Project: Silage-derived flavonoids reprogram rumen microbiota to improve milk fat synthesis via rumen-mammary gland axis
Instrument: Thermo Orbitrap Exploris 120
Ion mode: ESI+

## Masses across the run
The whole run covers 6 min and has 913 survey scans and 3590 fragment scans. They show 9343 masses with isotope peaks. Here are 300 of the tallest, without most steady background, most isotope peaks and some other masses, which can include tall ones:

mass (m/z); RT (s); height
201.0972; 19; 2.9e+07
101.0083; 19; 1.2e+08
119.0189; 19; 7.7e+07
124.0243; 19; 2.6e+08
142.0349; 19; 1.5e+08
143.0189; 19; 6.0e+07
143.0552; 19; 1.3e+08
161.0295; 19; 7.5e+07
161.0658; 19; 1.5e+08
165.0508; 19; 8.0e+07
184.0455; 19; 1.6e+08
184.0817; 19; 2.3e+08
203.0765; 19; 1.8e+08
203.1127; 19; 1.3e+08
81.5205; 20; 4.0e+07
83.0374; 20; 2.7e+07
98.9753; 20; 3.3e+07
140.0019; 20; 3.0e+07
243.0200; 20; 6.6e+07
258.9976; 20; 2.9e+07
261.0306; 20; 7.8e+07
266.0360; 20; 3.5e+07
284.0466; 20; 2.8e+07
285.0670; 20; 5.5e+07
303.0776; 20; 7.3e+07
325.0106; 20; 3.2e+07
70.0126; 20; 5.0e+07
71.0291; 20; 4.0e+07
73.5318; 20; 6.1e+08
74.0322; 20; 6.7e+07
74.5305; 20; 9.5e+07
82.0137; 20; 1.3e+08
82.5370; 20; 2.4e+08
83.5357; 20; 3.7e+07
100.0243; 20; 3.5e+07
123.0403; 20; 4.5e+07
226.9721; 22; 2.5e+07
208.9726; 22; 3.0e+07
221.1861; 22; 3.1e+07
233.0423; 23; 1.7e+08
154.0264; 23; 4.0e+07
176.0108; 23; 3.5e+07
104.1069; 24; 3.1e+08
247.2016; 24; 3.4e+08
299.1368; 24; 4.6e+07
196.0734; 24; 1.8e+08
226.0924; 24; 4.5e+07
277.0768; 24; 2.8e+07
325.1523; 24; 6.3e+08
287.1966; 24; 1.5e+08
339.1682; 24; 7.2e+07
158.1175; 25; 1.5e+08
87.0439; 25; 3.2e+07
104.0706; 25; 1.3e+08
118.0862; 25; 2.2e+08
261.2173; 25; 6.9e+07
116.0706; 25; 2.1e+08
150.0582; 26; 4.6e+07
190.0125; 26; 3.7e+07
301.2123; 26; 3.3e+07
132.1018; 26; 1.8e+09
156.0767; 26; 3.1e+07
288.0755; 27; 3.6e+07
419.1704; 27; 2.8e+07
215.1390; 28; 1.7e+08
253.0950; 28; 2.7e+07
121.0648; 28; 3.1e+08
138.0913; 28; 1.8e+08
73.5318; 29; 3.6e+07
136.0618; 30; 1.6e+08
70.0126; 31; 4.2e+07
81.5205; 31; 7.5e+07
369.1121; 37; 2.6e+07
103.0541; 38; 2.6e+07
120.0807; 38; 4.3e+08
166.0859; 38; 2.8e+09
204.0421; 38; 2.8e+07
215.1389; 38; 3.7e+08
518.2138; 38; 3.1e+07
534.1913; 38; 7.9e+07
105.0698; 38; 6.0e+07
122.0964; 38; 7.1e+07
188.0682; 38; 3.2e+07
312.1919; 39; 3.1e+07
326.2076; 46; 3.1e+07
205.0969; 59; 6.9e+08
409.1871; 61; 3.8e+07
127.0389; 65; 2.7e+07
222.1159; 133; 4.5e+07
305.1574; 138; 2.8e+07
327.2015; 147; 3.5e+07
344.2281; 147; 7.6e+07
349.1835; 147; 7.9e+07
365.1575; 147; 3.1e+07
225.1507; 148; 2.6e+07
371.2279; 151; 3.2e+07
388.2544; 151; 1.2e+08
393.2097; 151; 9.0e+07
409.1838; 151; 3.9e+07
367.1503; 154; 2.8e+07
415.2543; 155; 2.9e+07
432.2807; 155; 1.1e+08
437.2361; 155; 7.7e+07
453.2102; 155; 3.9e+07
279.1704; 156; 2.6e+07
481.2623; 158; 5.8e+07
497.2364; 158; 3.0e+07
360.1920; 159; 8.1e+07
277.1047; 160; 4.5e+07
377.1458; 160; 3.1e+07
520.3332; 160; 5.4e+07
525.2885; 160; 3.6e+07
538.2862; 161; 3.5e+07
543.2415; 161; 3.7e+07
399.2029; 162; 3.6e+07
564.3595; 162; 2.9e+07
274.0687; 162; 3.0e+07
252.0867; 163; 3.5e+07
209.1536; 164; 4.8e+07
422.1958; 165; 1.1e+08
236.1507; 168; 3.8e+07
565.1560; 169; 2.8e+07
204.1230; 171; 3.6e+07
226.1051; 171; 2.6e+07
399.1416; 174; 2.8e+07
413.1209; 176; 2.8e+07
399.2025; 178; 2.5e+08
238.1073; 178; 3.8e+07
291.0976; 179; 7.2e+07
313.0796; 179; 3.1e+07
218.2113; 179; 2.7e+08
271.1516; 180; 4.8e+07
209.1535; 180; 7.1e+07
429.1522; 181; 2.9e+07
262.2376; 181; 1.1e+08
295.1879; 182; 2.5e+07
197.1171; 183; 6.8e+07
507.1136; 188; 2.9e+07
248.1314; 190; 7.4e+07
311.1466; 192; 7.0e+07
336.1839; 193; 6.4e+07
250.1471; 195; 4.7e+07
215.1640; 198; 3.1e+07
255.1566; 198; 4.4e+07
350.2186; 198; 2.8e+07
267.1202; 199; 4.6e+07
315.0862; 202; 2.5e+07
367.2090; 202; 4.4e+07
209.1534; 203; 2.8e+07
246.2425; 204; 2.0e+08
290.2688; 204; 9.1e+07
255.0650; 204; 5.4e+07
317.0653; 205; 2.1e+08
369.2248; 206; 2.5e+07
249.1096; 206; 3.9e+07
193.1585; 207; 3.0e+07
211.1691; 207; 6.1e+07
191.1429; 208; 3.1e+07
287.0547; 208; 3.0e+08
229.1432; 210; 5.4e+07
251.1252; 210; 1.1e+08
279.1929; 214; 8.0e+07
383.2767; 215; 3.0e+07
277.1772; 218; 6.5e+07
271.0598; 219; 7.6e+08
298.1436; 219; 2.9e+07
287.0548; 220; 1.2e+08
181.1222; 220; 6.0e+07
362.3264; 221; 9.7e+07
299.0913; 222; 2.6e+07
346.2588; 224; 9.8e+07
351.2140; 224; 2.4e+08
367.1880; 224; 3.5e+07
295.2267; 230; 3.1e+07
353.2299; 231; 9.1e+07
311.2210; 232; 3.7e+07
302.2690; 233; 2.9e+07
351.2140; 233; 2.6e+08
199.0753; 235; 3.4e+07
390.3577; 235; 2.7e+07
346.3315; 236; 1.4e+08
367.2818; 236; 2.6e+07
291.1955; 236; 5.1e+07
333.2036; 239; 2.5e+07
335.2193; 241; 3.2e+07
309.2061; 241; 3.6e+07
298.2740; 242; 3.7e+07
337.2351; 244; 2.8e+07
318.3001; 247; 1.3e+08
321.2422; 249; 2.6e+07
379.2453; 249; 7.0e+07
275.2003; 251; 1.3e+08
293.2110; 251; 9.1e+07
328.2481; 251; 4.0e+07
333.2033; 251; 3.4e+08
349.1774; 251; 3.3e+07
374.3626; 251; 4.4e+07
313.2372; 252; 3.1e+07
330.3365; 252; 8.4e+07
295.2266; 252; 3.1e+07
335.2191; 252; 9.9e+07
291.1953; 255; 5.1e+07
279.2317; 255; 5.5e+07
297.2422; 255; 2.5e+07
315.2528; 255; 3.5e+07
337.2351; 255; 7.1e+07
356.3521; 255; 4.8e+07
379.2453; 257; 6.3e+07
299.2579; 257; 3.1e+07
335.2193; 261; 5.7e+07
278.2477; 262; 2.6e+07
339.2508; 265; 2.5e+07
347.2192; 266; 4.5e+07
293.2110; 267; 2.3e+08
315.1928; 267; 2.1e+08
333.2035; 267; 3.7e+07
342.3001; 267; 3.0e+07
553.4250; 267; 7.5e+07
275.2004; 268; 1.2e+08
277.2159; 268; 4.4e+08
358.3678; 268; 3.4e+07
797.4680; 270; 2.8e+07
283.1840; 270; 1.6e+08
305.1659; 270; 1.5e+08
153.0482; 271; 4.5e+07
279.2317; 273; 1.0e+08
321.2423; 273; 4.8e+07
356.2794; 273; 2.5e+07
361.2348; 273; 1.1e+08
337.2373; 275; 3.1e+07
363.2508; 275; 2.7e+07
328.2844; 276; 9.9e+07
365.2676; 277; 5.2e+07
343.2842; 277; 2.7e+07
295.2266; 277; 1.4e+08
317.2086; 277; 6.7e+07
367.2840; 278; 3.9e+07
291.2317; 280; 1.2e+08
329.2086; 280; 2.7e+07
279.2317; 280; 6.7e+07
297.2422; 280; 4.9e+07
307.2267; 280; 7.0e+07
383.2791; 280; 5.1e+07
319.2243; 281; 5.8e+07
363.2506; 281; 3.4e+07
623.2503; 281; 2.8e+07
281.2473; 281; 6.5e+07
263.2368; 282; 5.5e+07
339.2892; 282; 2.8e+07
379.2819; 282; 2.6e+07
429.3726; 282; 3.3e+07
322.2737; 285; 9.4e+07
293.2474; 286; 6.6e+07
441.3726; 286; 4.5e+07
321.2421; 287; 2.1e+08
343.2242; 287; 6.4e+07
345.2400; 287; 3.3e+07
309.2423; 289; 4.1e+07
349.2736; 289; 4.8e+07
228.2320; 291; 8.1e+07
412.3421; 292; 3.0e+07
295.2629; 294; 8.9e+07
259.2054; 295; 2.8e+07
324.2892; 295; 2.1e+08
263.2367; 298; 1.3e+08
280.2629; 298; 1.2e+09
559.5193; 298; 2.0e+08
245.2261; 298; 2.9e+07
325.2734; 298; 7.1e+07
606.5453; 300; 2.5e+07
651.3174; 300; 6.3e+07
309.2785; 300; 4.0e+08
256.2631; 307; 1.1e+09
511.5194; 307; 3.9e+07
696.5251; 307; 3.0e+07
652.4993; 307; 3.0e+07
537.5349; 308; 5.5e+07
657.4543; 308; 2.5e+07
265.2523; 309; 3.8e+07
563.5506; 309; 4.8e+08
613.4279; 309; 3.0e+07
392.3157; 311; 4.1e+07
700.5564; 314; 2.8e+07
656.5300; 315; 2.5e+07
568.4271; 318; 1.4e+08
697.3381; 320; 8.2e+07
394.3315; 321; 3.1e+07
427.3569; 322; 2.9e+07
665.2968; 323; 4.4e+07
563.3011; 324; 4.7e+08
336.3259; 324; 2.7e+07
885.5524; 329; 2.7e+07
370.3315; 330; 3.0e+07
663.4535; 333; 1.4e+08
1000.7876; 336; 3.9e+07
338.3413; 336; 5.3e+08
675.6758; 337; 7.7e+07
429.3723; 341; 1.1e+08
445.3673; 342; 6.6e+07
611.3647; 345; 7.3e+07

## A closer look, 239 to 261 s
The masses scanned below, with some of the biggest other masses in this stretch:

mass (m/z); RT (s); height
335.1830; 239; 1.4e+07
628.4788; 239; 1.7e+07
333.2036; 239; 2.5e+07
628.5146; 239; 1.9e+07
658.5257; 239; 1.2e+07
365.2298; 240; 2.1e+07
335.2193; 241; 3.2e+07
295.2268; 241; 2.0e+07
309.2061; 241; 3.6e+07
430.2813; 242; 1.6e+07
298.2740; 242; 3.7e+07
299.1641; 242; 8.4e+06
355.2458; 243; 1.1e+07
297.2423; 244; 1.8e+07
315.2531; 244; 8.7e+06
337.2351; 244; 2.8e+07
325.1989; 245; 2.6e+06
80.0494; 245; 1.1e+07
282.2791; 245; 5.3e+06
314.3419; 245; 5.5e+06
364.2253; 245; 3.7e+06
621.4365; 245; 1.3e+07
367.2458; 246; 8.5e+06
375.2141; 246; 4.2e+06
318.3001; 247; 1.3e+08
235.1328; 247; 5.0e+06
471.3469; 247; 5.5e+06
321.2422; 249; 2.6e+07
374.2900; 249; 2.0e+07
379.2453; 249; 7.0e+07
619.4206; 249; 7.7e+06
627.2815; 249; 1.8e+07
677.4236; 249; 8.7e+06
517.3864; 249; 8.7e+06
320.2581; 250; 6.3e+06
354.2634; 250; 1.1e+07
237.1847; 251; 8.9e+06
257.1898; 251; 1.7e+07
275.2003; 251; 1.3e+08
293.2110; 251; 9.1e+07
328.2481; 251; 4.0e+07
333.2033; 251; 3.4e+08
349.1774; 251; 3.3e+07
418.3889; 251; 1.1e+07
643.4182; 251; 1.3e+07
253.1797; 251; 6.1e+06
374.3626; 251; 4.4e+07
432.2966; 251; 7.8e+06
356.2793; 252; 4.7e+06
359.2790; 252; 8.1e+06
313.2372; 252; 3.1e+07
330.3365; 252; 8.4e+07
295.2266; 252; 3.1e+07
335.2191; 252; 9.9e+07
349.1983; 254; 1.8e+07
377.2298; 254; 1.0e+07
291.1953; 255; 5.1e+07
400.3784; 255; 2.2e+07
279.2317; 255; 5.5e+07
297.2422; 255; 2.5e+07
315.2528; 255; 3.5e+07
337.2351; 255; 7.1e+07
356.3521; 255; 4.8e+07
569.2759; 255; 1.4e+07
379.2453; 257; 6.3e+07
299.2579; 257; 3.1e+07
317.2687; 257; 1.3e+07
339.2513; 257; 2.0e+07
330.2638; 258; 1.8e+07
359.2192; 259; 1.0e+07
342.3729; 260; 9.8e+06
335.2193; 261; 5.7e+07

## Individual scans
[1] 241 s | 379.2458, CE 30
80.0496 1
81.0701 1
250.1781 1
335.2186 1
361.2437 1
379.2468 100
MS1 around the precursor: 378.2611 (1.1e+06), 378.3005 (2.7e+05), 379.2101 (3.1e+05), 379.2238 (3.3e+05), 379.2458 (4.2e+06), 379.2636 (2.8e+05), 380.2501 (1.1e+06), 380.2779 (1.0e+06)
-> Ion C20H36NaO5+, likely [M+Na]+ of C20H36O5; structure open. This ion alone may not settle the call. (p = 0.84).
Fragment ions: 81.0701 C6H9+; 335.2186 C18H32NaO4+ (C2H4O lost); 379.2468 C20H36NaO5+ precursor

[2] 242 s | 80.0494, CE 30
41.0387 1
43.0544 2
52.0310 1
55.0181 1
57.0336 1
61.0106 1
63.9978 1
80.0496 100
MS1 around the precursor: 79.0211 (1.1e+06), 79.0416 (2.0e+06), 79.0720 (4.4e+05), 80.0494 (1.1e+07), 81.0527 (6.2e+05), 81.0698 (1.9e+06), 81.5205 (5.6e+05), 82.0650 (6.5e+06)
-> Ion formula probably C5H6N+.

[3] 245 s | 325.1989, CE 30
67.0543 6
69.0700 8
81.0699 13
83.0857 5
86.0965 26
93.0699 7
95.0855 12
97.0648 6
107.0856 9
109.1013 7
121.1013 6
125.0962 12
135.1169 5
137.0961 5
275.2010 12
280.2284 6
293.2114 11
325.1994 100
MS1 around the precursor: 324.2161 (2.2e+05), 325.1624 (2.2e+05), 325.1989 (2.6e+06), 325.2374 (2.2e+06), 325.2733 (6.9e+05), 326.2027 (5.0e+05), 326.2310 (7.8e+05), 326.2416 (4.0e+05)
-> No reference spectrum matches. No confident formula. By mass alone: 135.1169 C10H15+, 125.0962 C8H13O+, 121.1013 C9H13+, 109.1013 C8H13+, 107.0856 C8H11+, 97.0648 C6H9O+, 95.0855 C7H11+, 93.0699 C7H9+, 86.0965 C5H12N+, 83.0857 C6H11+, 81.0699 C6H9+, 69.0700 C5H9+, 67.0543 C5H7+. The spectrum may be mixed.

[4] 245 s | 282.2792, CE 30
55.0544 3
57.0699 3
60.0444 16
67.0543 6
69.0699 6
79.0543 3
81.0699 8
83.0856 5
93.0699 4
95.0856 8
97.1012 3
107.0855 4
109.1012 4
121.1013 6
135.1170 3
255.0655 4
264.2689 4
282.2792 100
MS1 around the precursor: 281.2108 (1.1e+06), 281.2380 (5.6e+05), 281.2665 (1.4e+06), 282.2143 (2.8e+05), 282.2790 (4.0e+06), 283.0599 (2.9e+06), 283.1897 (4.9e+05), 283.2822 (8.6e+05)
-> Composition C18H36NO+; not identified further. (p = 1.00).
Fragment ions: 55.0544 C4H7+; 57.0699 C4H9+; 60.0444 C2H6NO+; 67.0543 C5H7+; 69.0699 C5H9+; 79.0543 C6H7+; 81.0699 C6H9+; 83.0856 C6H11+; 93.0699 C7H9+; 95.0856 C7H11+; 97.1012 C7H13+; 107.0855 C8H11+; 109.1012 C8H13+; 121.1013 C9H13+; 135.1170 C10H15+; 264.2689 C18H34N+ (H2O lost); 282.2792 C18H36NO+ precursor

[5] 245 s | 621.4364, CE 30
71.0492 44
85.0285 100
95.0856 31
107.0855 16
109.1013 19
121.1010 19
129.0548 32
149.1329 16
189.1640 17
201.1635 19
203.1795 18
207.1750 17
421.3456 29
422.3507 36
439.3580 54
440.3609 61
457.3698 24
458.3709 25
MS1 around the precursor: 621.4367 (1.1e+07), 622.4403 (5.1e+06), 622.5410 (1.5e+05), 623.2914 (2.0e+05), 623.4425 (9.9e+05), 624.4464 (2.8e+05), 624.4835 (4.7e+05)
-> Ion C36H61O8+, likely [M+H]+ of C36H60O8; structure open. (p = 0.94). Class: Prenol lipids.
Fragment ions: 71.0492 C4H7O+; 85.0285 C4H5O2+; 95.0856 C7H11+; 107.0855 C8H11+; 109.1013 C8H13+; 121.1010 C9H13+; 129.0548 C6H9O3+; 149.1329 C11H17+; 189.1640 C14H21+; 201.1635 C15H21+; 203.1795 C15H23+; 207.1750 C14H23O+; 439.3580 C30H47O2+

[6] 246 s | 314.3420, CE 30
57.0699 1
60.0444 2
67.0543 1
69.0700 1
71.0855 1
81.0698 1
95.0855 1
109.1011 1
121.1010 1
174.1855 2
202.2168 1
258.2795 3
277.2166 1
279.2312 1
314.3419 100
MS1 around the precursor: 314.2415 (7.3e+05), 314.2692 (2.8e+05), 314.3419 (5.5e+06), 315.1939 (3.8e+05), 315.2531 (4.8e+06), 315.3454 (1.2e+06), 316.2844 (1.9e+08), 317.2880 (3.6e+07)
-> Ion formula probably C20H44NO+. (p = 0.69).
Fragment ions: 57.0699 C4H9+; 60.0444 C2H6NO+; 67.0543 C5H7+; 69.0700 C5H9+; 71.0855 C5H11+; 81.0698 C6H9+; 95.0855 C7H11+; 109.1011 C8H13+; 174.1855 C10H24NO+; 202.2168 C12H28NO+; 258.2795 C16H36NO+ (C4H8 lost); 314.3419 C20H44NO+ precursor

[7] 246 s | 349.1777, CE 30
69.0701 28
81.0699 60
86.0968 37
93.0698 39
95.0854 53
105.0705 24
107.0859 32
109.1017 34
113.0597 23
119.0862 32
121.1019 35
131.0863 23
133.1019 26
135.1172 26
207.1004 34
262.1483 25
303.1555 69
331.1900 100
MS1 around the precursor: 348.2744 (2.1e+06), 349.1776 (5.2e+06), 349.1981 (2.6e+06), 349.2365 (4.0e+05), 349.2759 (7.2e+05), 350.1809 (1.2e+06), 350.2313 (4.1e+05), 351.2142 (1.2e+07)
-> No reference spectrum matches. No confident formula. By mass alone: 135.1172 C10H15+, 113.0597 C6H9O2+, 109.1017 C8H13+, 107.0859 C8H11+, 105.0705 C8H9+, 95.0854 C7H11+, 93.0698 C7H9+, 86.0968 C5H12N+, 81.0699 C6H9+, 69.0701 C5H9+.

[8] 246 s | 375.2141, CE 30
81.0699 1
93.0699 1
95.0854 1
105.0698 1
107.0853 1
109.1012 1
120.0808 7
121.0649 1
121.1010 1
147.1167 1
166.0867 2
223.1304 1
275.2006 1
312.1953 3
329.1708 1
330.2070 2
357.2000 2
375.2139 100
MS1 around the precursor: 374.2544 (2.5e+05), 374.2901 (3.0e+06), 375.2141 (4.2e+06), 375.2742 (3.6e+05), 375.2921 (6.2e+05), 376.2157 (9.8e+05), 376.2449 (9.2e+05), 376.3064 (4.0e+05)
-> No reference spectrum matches. No confident formula. By mass alone: 166.0867 C9H12NO2+, 147.1167 C11H15+, 121.1010 C9H13+, 121.0649 C8H9O+, 120.0808 C8H10N+, 109.1012 C8H13+, 107.0853 C8H11+, 105.0698 C8H9+, 95.0854 C7H11+, 93.0699 C7H9+, 81.0699 C6H9+.

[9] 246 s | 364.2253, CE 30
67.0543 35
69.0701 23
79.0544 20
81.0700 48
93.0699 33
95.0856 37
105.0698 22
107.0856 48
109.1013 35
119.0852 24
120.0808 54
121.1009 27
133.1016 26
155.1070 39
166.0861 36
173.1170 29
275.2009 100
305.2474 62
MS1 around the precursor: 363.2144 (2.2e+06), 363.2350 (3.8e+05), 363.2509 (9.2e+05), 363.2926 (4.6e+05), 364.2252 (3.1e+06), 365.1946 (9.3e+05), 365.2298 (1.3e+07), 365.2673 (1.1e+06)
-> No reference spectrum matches. No confident formula. By mass alone: 173.1170 C9H17O3+, 155.1070 C9H15O2+, 133.1016 C10H13+, 121.1009 C9H13+, 120.0808 C8H10N+, 119.0852 C9H11+, 109.1013 C8H13+, 107.0856 C8H11+, 105.0698 C8H9+, 95.0856 C7H11+, 93.0699 C7H9+, 81.0700 C6H9+, 79.0544 C6H7+, 69.0701 C5H9+, 67.0543 C5H7+.

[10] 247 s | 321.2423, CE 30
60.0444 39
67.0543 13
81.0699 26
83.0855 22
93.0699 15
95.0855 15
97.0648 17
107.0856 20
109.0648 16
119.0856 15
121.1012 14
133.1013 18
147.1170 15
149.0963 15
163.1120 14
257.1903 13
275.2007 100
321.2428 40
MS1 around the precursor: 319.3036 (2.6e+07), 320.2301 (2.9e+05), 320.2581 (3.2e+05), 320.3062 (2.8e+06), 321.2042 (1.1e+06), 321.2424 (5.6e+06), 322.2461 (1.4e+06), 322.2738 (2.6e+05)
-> A weak lead: FA 18:4;O ethyl ester, C20H32O3, [M+H]+. (p = 0.67).
Fragment ions: 67.0543 C5H7+; 81.0699 C6H9+; 83.0855 C6H11+; 93.0699 C7H9+; 95.0855 C7H11+; 97.0648 C6H9O+; 107.0856 C8H11+; 109.0648 C7H9O+; 119.0856 C9H11+; 121.1012 C9H13+; 133.1013 C10H13+; 147.1170 C11H15+; 149.0963 C10H13O+; 163.1120 C11H15O+; 257.1903 C18H25O+; 275.2007 C18H27O2+ (C2H6O lost); 321.2428 C20H33O3+ precursor

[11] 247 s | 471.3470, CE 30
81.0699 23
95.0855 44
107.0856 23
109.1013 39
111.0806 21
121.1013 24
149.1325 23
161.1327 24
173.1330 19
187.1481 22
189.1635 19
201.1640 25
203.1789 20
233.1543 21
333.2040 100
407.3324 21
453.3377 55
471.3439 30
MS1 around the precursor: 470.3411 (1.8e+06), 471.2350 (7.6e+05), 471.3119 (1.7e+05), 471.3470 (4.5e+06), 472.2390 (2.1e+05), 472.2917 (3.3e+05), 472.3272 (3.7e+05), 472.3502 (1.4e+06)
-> Composition C30H47O4+; not identified further. (p = 1.00).
Fragment ions: 81.0699 C6H9+; 95.0855 C7H11+; 107.0856 C8H11+; 109.1013 C8H13+; 111.0806 C7H11O+; 121.1013 C9H13+; 149.1325 C11H17+; 161.1327 C12H17+; 173.1330 C13H17+; 187.1481 C14H19+; 189.1635 C14H21+; 201.1640 C15H21+; 203.1789 C15H23+; 233.1543 C15H21O2+; 407.3324 C29H43O+ (CH2O2 + H2O lost); 453.3377 C30H45O3+ (H2O lost); 471.3439 C30H47O4+ precursor

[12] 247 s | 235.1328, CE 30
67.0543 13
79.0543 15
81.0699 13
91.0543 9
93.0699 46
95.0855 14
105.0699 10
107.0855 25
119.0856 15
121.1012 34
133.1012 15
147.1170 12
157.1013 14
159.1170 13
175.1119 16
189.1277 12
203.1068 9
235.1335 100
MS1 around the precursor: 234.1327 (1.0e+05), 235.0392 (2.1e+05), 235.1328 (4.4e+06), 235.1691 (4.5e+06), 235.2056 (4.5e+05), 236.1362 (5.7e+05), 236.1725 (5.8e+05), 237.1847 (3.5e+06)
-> Composition C14H19O3+; not identified further. (p = 0.99).
Fragment ions: 67.0543 C5H7+; 79.0543 C6H7+; 81.0699 C6H9+; 91.0543 C7H7+; 93.0699 C7H9+; 95.0855 C7H11+; 105.0699 C8H9+; 107.0855 C8H11+; 119.0856 C9H11+; 121.1012 C9H13+; 133.1012 C10H13+; 147.1170 C11H15+ (C3H4O3 lost); 157.1013 C12H13+ (C2H6O3 lost); 159.1170 C12H15+ (C2H4O3 lost); 175.1119 C12H15O+ (C2H4O2 lost); 189.1277 C13H17O+ (CH2O2 lost); 203.1068 C13H15O2+ (CH4O lost); 235.1335 C14H19O3+ precursor

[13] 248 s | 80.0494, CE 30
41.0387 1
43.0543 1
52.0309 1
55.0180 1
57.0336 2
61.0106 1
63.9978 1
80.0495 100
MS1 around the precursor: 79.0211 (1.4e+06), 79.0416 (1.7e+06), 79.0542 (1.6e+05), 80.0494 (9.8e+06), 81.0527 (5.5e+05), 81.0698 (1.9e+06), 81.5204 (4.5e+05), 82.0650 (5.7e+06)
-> Ion formula probably C5H6N+.

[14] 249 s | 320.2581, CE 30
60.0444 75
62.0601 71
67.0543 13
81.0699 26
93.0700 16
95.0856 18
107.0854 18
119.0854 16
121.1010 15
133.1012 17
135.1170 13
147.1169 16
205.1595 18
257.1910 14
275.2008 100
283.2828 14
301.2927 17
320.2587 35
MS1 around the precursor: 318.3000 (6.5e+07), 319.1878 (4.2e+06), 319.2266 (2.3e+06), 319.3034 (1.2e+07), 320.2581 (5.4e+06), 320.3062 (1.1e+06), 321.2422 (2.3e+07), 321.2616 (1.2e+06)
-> Level 3: NAE 18:4 | C20H33NO2 | [M+H]+.
Fragment ions: 60.0444 C2H6NO+; 62.0601 C2H8NO+; 67.0543 C5H7+; 81.0699 C6H9+; 93.0700 C7H9+; 95.0856 C7H11+; 107.0854 C8H11+; 119.0854 C9H11+; 121.1010 C9H13+; 133.1012 C10H13+; 135.1170 C10H15+; 147.1169 C11H15+; 205.1595 C14H21O+; 257.1910 C18H25O+; 275.2008 C18H27O2+ (C2H7N lost); 320.2587 C20H34NO2+ precursor

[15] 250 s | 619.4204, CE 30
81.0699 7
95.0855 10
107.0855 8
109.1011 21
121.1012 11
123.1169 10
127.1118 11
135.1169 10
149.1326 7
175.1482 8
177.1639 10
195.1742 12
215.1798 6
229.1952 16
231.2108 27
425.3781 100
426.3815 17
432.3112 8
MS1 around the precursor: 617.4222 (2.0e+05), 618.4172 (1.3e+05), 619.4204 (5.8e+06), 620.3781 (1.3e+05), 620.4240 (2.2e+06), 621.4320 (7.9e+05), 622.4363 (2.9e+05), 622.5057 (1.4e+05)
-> Composition C36H59O8+; not identified further. (p = 0.99).
Fragment ions: 81.0699 C6H9+; 95.0855 C7H11+; 107.0855 C8H11+; 109.1011 C8H13+; 121.1012 C9H13+; 123.1169 C9H15+; 127.1118 C8H15O+; 135.1169 C10H15+; 149.1326 C11H17+; 175.1482 C13H19+; 177.1639 C13H21+; 195.1742 C13H23O+; 215.1798 C16H23+; 229.1952 C17H25+; 231.2108 C17H27+; 425.3781 C30H49O+

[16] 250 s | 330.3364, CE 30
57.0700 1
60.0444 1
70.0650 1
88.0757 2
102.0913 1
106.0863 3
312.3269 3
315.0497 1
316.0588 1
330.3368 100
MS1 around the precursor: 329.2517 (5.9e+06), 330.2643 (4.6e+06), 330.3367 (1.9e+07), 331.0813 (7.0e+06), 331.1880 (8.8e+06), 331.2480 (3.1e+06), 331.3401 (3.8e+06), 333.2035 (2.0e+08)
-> Composition C20H44NO2+; not identified further. (p = 1.00). Class: Fatty Acyls.
Fragment ions: 57.0700 C4H9+; 312.3269 C20H42NO+ (H2O lost); 330.3368 C20H44NO2+ precursor

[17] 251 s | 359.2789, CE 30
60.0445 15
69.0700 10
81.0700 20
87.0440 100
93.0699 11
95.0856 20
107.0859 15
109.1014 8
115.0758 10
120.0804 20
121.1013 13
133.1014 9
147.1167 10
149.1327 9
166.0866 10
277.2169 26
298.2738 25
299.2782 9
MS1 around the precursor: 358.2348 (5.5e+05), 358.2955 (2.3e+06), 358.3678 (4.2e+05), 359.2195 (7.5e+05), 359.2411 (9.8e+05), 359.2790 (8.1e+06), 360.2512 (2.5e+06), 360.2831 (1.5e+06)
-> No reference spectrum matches. No confident formula. By mass alone: 149.1327 C11H17+, 147.1167 C11H15+, 133.1014 C10H13+, 121.1013 C9H13+, 120.0804 C8H10N+, 115.0758 C6H11O2+, 109.1014 C8H13+, 107.0859 C8H11+, 95.0856 C7H11+, 93.0699 C7H9+, 87.0440 C4H7O2+, 81.0700 C6H9+, 69.0700 C5H9+, 60.0445 C2H6NO+.

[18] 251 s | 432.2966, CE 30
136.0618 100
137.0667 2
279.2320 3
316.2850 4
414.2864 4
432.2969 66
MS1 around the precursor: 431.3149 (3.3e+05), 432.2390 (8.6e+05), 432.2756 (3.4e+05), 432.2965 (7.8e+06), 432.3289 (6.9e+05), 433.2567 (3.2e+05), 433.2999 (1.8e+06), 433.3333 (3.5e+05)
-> Ion C23H38N5O3+, likely [M+H]+ of C23H37N5O3; structure open. (p = 0.90).
Fragment ions: 136.0618 C5H6N5+; 432.2969 C23H38N5O3+ precursor
Chance of each structure for C23H37N5O3 [M+H]+: 10-(6-aminopurin-9-yl)-8-oxooctadecanoic acid, CCCCCCCCC(CC(=O)CCCCCCC(=O)O)n1cnc2c(N)ncnc21 6%; O=C(O)CCCCCCCCCCCCCCCCC(=O)Nc1ncnc2nc[nH]c12 (in silico) 6%; 9-(6-aminopurin-9-yl)-8-oxooctadecanoic acid, CCCCCCCCCC(C(=O)CCCCCCC(=O)O)n1cnc2c(N)ncnc21 3%; not listed 85%

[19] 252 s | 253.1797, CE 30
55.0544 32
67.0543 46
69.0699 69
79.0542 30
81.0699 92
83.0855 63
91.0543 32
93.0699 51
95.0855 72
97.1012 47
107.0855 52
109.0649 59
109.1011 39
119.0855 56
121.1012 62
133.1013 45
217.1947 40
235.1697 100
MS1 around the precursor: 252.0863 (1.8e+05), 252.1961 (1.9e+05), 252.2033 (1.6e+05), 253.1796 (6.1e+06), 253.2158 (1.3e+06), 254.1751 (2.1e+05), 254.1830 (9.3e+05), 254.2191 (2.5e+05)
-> Composition C15H25O3+; not identified further. (p = 1.00).
Fragment ions: 55.0544 C4H7+; 67.0543 C5H7+; 69.0699 C5H9+; 79.0542 C6H7+; 81.0699 C6H9+; 83.0855 C6H11+; 91.0543 C7H7+; 93.0699 C7H9+; 95.0855 C7H11+; 97.1012 C7H13+; 107.0855 C8H11+; 109.0649 C7H9O+; 109.1011 C8H13+; 119.0855 C9H11+; 121.1012 C9H13+; 133.1013 C10H13+; 235.1697 C15H23O2+ (H2O lost)

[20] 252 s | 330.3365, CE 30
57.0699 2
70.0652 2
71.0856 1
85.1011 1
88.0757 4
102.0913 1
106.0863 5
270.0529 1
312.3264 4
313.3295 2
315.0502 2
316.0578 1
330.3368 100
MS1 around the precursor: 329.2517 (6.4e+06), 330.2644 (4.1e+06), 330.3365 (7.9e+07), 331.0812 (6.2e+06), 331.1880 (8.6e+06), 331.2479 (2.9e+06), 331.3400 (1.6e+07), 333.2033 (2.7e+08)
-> Composition C20H44NO2+; not identified further. (p = 1.00).
Fragment ions: 57.0699 C4H9+; 71.0856 C5H11+; 85.1011 C6H13+; 312.3264 C20H42NO+ (H2O lost); 330.3368 C20H44NO2+ precursor

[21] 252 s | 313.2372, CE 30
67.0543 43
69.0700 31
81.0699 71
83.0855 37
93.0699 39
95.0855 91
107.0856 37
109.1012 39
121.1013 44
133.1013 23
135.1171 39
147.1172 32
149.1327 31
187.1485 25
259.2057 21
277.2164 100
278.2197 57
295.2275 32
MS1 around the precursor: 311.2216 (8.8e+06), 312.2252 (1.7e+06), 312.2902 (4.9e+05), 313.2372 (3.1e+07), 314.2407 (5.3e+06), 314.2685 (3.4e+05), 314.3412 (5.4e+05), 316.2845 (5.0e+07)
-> Composition C18H33O4+; not identified further. (p = 1.00).
Fragment ions: 67.0543 C5H7+; 69.0700 C5H9+; 81.0699 C6H9+; 83.0855 C6H11+; 93.0699 C7H9+; 95.0855 C7H11+; 107.0856 C8H11+; 109.1012 C8H13+; 121.1013 C9H13+; 133.1013 C10H13+; 135.1171 C10H15+; 147.1172 C11H15+; 149.1327 C11H17+; 259.2057 C18H27O+ (3 H2O lost); 277.2164 C18H29O2+ (2 H2O lost); 295.2275 C18H31O3+ (H2O lost)

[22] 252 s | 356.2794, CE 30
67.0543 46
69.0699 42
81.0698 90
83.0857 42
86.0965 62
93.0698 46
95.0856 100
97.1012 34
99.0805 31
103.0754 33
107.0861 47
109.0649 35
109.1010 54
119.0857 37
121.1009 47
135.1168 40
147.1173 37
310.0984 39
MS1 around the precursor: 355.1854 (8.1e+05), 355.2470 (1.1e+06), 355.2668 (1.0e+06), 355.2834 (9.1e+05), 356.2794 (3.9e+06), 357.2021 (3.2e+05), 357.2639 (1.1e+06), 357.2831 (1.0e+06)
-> Composition C20H38NO4+; not identified further. (p = 0.98).
Fragment ions: 67.0543 C5H7+; 69.0699 C5H9+; 81.0698 C6H9+; 83.0857 C6H11+; 93.0698 C7H9+; 95.0856 C7H11+; 97.1012 C7H13+; 99.0805 C6H11O+; 103.0754 C5H11O2+; 107.0861 C8H11+; 109.0649 C7H9O+; 109.1010 C8H13+; 119.0857 C9H11+; 121.1009 C9H13+; 135.1168 C10H15+; 147.1173 C11H15+

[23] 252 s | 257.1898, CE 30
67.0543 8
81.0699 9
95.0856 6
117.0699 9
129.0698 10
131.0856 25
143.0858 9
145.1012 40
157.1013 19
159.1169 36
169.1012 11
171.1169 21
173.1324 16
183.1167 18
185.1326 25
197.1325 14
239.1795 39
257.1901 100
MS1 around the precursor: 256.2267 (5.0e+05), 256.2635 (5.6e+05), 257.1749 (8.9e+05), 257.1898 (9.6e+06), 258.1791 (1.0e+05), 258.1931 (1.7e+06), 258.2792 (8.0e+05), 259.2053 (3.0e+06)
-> Composition C18H25O+; not identified further. (p = 1.00).
Fragment ions: 67.0543 C5H7+; 81.0699 C6H9+; 95.0856 C7H11+; 117.0699 C9H9+; 129.0698 C10H9+; 131.0856 C10H11+; 143.0858 C11H11+; 145.1012 C11H13+; 157.1013 C12H13+; 159.1169 C12H15+ (C6H10O lost); 169.1012 C13H13+ (C5H12O lost); 171.1169 C13H15+ (C5H10O lost); 173.1324 C13H17+ (C5H8O lost); 183.1167 C14H15+ (C4H10O lost); 185.1326 C14H17+ (C4H8O lost); 197.1325 C15H17+ (C3H8O lost); 239.1795 C18H23+ (H2O lost); 257.1901 C18H25O+ precursor

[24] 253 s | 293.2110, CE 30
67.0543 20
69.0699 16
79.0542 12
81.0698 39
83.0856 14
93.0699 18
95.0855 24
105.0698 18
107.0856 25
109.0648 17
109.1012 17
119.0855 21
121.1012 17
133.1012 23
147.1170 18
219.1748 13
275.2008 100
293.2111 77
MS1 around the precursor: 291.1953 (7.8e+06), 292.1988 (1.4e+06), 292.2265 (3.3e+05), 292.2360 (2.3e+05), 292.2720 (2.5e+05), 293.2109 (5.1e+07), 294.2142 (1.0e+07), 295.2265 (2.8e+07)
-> Composition C18H29O3+; not identified further. (p = 0.99).
Fragment ions: 67.0543 C5H7+; 69.0699 C5H9+; 79.0542 C6H7+; 81.0698 C6H9+; 83.0856 C6H11+; 93.0699 C7H9+; 95.0855 C7H11+; 105.0698 C8H9+; 107.0856 C8H11+; 109.0648 C7H9O+; 109.1012 C8H13+; 119.0855 C9H11+; 121.1012 C9H13+; 133.1012 C10H13+; 147.1170 C11H15+; 219.1748 C15H23O+ (C3H6O2 lost); 275.2008 C18H27O2+ (H2O lost); 293.2111 C18H29O3+ precursor

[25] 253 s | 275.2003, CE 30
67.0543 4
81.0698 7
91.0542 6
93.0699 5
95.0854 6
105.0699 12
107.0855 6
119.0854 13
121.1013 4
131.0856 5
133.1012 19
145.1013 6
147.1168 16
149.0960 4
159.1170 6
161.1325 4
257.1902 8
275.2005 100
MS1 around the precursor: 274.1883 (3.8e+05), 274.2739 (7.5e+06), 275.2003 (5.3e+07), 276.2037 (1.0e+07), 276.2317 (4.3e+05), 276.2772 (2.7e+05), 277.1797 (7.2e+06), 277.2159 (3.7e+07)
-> Comes out with scan 24, and the two masses fit one molecule, C18H28O3, as [M+H]+ there and [M+H-H2O]+ here. So this ion is probably C18H27O2+.
Fragment ions: 67.0543 C5H7+; 81.0698 C6H9+; 91.0542 C7H7+; 93.0699 C7H9+; 95.0854 C7H11+; 105.0699 C8H9+; 107.0855 C8H11+; 119.0854 C9H11+; 121.1013 C9H13+; 131.0856 C10H11+; 133.1012 C10H13+; 145.1013 C11H13+; 147.1168 C11H15+; 149.0960 C10H13O+; 159.1170 C12H15+; 161.1325 C12H17+; 257.1902 C18H25O+ (H2O lost); 275.2005 C18H27O2+ precursor

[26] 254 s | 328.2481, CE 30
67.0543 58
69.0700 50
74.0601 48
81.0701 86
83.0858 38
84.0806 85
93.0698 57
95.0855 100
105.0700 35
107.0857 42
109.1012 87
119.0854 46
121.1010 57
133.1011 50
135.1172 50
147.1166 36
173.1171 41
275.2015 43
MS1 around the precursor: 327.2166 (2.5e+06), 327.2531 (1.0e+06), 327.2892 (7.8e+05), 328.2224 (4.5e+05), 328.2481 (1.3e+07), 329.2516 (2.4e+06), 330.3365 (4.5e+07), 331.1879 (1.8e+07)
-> Composition C18H34NO4+; not identified further. (p = 1.00).
Fragment ions: 67.0543 C5H7+; 69.0700 C5H9+; 81.0701 C6H9+; 83.0858 C6H11+; 93.0698 C7H9+; 95.0855 C7H11+; 105.0700 C8H9+; 107.0857 C8H11+; 109.1012 C8H13+; 119.0854 C9H11+; 121.1010 C9H13+; 133.1011 C10H13+; 135.1172 C10H15+; 147.1166 C11H15+; 173.1171 C9H17O3+; 275.2015 C18H27O2+ (2 H2O + NH3 lost)

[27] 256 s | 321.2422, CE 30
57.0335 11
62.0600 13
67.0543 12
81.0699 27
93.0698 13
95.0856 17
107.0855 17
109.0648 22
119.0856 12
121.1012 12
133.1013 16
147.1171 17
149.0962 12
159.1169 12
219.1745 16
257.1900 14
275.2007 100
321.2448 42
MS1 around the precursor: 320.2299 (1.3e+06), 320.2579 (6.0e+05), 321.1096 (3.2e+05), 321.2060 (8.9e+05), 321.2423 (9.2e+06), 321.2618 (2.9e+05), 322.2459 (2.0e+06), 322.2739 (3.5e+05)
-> A weak lead: FA 18:4;O ethyl ester, C20H32O3, [M+H]+. (p = 0.67).
Fragment ions: 57.0335 C3H5O+; 67.0543 C5H7+; 81.0699 C6H9+; 93.0698 C7H9+; 95.0856 C7H11+; 107.0855 C8H11+; 109.0648 C7H9O+; 119.0856 C9H11+; 121.1012 C9H13+; 133.1013 C10H13+; 147.1171 C11H15+; 149.0962 C10H13O+; 159.1169 C12H15+; 219.1745 C15H23O+; 257.1900 C18H25O+; 275.2007 C18H27O2+ (C2H6O lost); 321.2448 C20H33O3+ precursor

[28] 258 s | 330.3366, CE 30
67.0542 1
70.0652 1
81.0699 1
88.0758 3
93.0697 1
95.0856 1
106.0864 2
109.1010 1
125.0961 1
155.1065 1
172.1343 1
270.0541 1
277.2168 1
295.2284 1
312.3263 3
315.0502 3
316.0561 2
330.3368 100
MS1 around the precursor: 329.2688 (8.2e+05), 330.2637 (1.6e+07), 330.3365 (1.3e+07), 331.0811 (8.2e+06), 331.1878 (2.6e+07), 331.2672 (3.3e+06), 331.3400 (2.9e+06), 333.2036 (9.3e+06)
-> Composition C20H44NO2+; not identified further. (p = 0.98).
Fragment ions: 67.0542 C5H7+; 81.0699 C6H9+; 93.0697 C7H9+; 95.0856 C7H11+; 109.1010 C8H13+; 125.0961 C8H13O+; 312.3263 C20H42NO+ (H2O lost); 330.3368 C20H44NO2+ precursor

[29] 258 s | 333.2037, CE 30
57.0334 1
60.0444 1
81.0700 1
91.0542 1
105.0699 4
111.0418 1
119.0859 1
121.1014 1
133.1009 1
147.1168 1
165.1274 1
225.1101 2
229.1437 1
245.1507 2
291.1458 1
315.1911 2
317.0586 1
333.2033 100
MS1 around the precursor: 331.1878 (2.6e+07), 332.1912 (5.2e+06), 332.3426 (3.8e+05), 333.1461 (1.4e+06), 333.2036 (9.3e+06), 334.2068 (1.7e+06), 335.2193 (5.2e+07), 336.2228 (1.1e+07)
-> Appears at about the same time as scan 26, and together they fit one molecule, C18H30O4, as [M+NH4]+ there and [M+Na]+ here. The ion is then C18H30NaO4+.
Fragment ions: 57.0334 C3H5O+; 81.0700 C6H9+; 91.0542 C7H7+; 105.0699 C8H9+; 111.0418 C4H8NaO2+; 119.0859 C9H11+; 121.1014 C9H13+; 133.1009 C10H13+; 147.1168 C11H15+; 165.1274 C11H17O+; 225.1101 C10H18NaO4+; 229.1437 C12H21O4+; 245.1507 C14H22NaO2+ (C4H8O2 lost); 333.2033 C18H30NaO4+ precursor

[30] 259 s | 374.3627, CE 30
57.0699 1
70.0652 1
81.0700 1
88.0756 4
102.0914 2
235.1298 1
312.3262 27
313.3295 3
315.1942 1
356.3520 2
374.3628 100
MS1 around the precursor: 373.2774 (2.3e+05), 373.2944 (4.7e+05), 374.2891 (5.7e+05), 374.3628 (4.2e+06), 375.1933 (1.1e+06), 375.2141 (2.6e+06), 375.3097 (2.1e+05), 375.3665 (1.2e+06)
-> Tentatively 2-[hexadecyl-[2-(2-hydroxyethoxy)ethyl]amino]ethanol, CCCCCCCCCCCCCCCCN(CCO)CCOCCO or a related isomer (C22H47NO3, [M+H]+). (p = 0.60).
Fragment ions: 70.0652 C4H8N+; 88.0756 C4H10NO+; 102.0914 C5H12NO+; 312.3262 C20H42NO+ (C2H6O2 lost); 356.3520 C22H46NO2+ (H2O lost); 374.3628 C22H48NO3+ precursor

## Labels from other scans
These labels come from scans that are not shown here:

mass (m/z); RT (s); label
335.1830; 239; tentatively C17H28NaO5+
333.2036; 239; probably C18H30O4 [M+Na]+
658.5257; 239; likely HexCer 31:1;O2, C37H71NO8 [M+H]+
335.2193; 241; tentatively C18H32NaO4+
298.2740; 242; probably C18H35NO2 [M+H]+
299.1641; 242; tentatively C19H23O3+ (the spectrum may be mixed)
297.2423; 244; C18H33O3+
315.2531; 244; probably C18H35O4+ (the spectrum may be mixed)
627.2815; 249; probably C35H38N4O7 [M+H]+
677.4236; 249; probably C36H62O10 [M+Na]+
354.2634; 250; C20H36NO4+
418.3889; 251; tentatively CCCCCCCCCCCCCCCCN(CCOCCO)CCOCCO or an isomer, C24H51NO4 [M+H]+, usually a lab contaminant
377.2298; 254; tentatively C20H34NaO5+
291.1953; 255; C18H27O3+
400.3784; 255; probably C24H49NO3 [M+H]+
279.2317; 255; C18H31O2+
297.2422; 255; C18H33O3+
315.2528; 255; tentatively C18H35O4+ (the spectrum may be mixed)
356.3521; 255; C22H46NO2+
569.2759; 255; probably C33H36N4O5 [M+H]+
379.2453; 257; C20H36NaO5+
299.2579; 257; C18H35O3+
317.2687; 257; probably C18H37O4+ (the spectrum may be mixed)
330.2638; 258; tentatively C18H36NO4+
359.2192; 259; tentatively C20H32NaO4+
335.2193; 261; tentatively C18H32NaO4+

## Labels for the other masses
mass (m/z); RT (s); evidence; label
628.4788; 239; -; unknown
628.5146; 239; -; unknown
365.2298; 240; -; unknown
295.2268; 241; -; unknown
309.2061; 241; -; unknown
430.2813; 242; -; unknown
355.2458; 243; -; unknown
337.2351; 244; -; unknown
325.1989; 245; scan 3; unknown
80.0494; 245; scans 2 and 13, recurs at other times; tentatively C5H6N+ (perhaps background, or a peak's tail)
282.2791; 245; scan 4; C18H36NO+
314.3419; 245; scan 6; tentatively C20H44NO+
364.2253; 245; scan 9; unknown
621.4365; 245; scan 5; probably C36H60O8 [M+H]+
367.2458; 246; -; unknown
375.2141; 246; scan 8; unknown
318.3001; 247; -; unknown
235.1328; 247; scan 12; C14H19O3+
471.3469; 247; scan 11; C30H47O4+
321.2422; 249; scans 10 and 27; tentatively FA 18:4;O ethyl ester, C20H32O3 [M+H]+
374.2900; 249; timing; probably [M+NH4]+ of the molecule that gives 379.2453 (C20H36O5)
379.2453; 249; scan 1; probably C20H36O5 [M+Na]+
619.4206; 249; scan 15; C36H59O8+
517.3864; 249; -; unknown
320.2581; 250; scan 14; NAE 18:4, C20H33NO2 [M+H]+
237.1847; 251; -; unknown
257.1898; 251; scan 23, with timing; probably [M+H-2H2O]+ of the molecule that gives 293.2110 (C18H28O3)
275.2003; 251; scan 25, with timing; probably [M+H-H2O]+ of the molecule that gives 293.2110 (C18H28O3)
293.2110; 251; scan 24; C18H29O3+, which with 275.2003 and 257.1898 fits [M+H]+ of C18H28O3
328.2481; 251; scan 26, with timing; probably [M+NH4]+ of the molecule that gives 333.2033 (tentatively C18H30O4)
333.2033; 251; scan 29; tentatively C18H30NaO4+, which with 328.2481, 349.1774 and 643.4182 fits [M+Na]+ of C18H30O4
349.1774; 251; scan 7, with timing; probably [M+K]+ of the molecule that gives 333.2033 (tentatively C18H30O4)
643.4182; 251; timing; probably [2M+Na]+ of the molecule that gives 333.2033 (tentatively C18H30O4)
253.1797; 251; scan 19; C15H25O3+
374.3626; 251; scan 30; tentatively 2-[hexadecyl-[2-(2-hydroxyethoxy)ethyl]amino]ethanol or an isomer, C22H47NO3 [M+H]+, usually a lab contaminant
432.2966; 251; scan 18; probably C23H37N5O3 [M+H]+
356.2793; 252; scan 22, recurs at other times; C20H38NO4+ (perhaps background, or a peak's tail)
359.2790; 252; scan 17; unknown
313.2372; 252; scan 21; C18H33O4+, which with 335.2191 and 295.2266 fits [M+H]+ of C18H32O4
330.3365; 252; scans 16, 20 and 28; C20H44NO2+
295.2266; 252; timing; probably [M+H-H2O]+ of the molecule that gives 313.2372 (C18H32O4)
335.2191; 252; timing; probably [M+Na]+ of the molecule that gives 313.2372 (C18H32O4)
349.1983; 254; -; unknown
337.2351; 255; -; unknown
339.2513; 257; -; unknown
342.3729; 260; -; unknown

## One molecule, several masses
- At 249 s, 2 masses probably come from one molecule, C20H36O5: 379.2453 [M+Na]+ and 374.2900 [M+NH4]+.
- At 251 s, 4 masses probably come from one molecule, C18H30O4: 333.2033 [M+Na]+, 328.2481 [M+NH4]+, 349.1774 [M+K]+ and 643.4182 [2M+Na]+.
- At 251 s, 3 masses probably come from one molecule, C18H28O3: 293.2110 [M+H]+, 275.2003 [M+H-H2O]+ and 257.1898 [M+H-2H2O]+.
- At 252 s, 3 masses probably come from one molecule, C18H32O4: 313.2372 [M+H]+, 335.2191 [M+Na]+ and 295.2266 [M+H-H2O]+.